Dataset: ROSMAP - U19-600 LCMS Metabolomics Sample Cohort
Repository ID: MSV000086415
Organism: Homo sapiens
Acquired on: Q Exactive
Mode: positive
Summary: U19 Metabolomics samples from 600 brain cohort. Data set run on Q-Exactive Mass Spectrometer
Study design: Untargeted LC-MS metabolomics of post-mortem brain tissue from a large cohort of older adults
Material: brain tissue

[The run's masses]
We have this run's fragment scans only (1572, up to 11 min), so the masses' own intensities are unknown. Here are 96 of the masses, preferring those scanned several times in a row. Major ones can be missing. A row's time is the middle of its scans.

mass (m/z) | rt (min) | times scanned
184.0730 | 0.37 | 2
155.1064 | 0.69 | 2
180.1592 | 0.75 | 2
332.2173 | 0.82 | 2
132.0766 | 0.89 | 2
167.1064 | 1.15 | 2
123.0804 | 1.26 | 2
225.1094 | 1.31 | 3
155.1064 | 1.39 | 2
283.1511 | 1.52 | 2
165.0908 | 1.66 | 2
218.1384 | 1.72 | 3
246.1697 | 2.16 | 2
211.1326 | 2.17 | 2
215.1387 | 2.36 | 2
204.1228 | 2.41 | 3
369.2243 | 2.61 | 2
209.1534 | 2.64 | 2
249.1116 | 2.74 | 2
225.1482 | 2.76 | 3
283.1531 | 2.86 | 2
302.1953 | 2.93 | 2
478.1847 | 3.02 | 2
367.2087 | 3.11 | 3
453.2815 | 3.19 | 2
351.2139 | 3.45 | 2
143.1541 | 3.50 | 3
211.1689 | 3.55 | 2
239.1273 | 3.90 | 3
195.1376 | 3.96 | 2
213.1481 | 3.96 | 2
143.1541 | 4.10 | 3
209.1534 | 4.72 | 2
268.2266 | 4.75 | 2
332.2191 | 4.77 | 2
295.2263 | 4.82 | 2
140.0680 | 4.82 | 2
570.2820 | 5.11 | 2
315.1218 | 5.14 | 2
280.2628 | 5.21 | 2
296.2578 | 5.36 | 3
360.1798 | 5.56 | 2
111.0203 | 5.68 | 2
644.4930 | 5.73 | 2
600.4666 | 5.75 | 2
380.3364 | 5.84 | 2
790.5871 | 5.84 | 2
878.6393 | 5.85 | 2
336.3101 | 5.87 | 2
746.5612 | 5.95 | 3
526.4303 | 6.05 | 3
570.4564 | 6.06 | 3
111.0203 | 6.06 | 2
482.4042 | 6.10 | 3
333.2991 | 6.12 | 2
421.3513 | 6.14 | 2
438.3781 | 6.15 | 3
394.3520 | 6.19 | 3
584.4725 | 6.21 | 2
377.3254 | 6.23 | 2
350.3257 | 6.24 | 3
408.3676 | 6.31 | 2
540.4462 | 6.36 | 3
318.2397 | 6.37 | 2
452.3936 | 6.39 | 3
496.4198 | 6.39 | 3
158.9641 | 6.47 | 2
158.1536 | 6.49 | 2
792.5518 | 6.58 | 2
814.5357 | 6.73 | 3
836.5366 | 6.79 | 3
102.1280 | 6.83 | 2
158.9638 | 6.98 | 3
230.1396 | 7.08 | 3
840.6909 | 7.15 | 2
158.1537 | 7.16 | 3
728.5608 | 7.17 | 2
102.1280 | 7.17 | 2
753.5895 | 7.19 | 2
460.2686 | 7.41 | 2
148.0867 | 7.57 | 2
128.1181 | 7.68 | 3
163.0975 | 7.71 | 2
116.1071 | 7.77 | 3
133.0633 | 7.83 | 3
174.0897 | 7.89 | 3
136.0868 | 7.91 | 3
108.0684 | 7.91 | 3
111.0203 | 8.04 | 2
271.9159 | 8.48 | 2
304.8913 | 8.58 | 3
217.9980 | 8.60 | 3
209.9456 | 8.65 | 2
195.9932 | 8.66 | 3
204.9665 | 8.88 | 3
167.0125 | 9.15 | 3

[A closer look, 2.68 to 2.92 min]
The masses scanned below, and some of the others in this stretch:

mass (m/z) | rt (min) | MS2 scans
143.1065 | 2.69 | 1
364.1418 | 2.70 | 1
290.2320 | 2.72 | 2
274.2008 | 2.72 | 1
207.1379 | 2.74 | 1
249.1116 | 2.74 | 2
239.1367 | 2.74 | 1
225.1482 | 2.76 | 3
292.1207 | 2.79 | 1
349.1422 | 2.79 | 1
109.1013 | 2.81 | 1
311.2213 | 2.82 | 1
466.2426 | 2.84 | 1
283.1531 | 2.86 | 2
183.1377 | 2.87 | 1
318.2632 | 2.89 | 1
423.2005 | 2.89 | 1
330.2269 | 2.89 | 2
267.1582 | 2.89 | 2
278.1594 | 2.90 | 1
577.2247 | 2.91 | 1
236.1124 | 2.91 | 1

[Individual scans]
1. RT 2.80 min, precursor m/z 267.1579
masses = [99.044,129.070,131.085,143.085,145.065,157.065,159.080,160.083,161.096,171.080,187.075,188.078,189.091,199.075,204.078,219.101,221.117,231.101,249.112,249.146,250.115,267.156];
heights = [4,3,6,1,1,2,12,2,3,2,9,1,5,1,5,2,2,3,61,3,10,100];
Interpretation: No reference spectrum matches. No confident formula. By mass alone: 161.096 C11H13O+, 131.085 C10H11+, 99.044 C5H7O2+.

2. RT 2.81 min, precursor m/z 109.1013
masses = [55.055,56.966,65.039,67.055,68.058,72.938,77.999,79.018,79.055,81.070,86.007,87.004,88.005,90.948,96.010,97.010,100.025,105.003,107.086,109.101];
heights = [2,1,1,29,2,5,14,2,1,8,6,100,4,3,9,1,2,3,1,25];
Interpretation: The ion is C8H13+. This scan alone may not settle the call. Much of the strong signal is not assigned to this ion.

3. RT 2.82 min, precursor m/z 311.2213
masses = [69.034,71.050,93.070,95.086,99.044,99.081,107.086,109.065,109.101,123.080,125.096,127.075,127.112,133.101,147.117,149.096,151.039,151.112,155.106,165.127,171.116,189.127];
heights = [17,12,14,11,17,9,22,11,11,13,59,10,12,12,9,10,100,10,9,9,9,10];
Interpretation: Likely formula C18H30O4 ([M+H]+, ion C18H31O4+).
Assigned peaks: 171.116: C13H15+; 165.127: C11H17O+ (loss of C7H14O3); 155.106: C9H15O2+ (loss of C9H16O2); 151.112: C10H15O+ (loss of C8H16O3); 151.039: C8H7O3+; 149.096: C10H13O+ (loss of C8H18O3); 147.117: C11H15+ (loss of C7H16O4); 133.101: C10H13+ (loss of C8H18O4); 127.112: C8H15O+ (loss of C10H16O3); 127.075: C7H11O2+ (loss of C11H20O2); 125.096: C8H13O+ (loss of C10H18O3); 123.080: C8H11O+ (loss of C10H20O3); 109.101: C8H13+; 109.065: C7H9O+; 107.086: C8H11+; 99.081: C6H11O+; 99.044: C5H7O2+; 95.086: C7H11+; 93.070: C7H9+; 71.050: C4H7O+; 69.034: C4H5O+

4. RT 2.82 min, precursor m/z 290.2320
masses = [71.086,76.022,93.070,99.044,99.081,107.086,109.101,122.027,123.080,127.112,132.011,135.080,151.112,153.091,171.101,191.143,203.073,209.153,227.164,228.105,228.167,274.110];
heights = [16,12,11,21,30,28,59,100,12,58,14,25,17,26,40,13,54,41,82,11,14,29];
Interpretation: Likely formula C15H28O4 ([M+NH4]+, ion C15H32NO4+).
Assigned peaks: 227.164: C13H23O3+; 209.153: C13H21O2+; 191.143: C13H19O+; 153.091: C9H13O2+; 151.112: C10H15O+; 135.080: C9H11O+; 127.112: C8H15O+ (loss of C7H17NO3); 123.080: C8H11O+; 109.101: C8H13+; 107.086: C8H11+; 99.081: C6H11O+ (loss of C9H21NO3); 99.044: C5H7O2+; 93.070: C7H9+; 71.086: C5H11+

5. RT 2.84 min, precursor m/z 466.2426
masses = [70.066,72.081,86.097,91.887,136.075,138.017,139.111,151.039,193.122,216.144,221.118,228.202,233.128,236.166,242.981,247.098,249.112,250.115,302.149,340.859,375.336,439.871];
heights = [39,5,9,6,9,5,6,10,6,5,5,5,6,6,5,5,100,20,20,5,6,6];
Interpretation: Tentative composition C24H36NO8+. This scan alone may not settle the call.
Assigned peaks: 249.112: C14H17O4+; 221.118: C13H17O3+; 193.122: C12H17O2+; 151.039: C8H7O3+; 139.111: C9H15O+

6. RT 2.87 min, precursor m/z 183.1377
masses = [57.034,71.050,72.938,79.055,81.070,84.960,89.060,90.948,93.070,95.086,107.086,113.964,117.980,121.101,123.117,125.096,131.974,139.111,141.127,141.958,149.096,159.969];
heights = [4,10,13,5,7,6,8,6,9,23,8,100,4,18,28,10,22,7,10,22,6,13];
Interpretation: Likely formula C11H18O2 ([M+H]+, ion C11H19O2+). Much of the strong signal is not assigned to this ion.

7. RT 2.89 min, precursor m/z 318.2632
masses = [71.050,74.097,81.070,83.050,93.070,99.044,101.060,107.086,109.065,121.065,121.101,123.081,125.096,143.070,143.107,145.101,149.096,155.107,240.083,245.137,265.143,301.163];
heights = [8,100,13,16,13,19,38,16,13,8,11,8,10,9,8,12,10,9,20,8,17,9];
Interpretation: Tentative composition C17H36NO4+.
Assigned peaks: 155.107: C9H15O2+; 149.096: C10H13O+; 145.101: C11H13+; 143.107: C8H15O2+ (loss of C9H21NO2); 143.070: C7H11O3+; 125.096: C8H13O+; 123.081: C8H11O+; 121.101: C9H13+; 121.065: C8H9O+; 109.065: C7H9O+; 107.086: C8H11+; 101.060: C5H9O2+; 99.044: C5H7O2+; 93.070: C7H9+; 83.050: C5H7O+; 81.070: C6H9+; 71.050: C4H7O+

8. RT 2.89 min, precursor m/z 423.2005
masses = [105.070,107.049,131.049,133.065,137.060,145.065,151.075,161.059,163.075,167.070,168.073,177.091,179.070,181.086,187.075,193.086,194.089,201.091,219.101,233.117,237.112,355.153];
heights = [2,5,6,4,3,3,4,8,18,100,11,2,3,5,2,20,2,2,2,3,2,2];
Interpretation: Tentatively 5,5'-Dimethoxysecoisolariciresinol, COc1cc(CC(CO)C(CO)Cc2cc(OC)c(O)c(OC)c2)cc(OC)c1O (C22H30O8, [M+H]+).
Assigned peaks: 193.086: C11H13O3+; 181.086: C10H13O3+; 167.070: C9H11O3+; 163.075: C10H11O2+; 161.059: C10H9O2+; 133.065: C9H9O+; 131.049: C9H7O+; 107.049: C7H7O+
Chance of each structure for C22H30O8 [M+H]+: 5,5'-Dimethoxysecoisolariciresinol, COc1cc(CC(CO)C(CO)Cc2cc(OC)c(O)c(OC)c2)cc(OC)c1O 56%; COc1cc(CC(O)C(O)CC(O)CCc2cc(OC)c(O)c(OC)c2)ccc1O 4%; something else 40%

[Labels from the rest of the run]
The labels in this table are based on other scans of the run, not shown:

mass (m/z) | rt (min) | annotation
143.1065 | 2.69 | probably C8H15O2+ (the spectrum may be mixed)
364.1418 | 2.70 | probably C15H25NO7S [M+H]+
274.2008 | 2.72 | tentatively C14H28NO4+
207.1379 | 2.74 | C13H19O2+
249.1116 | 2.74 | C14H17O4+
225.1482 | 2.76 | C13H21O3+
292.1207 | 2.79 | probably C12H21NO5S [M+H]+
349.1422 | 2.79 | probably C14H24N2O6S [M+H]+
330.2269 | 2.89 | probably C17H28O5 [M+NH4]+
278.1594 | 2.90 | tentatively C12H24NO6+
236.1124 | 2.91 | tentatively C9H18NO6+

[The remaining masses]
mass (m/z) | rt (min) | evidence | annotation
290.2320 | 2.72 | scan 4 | probably C15H28O4 [M+NH4]+
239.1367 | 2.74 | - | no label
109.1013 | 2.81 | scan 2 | probably C8H13+ (the spectrum may be mixed)
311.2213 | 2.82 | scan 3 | probably C18H30O4 [M+H]+
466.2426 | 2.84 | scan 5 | tentatively C24H36NO8+
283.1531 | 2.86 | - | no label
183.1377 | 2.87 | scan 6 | probably C11H18O2 [M+H]+ (the spectrum may be mixed)
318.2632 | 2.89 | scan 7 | tentatively C17H36NO4+
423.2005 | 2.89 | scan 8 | tentatively 5,5'-Dimethoxysecoisolariciresinol, C22H30O8 [M+H]+
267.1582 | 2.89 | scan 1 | no label
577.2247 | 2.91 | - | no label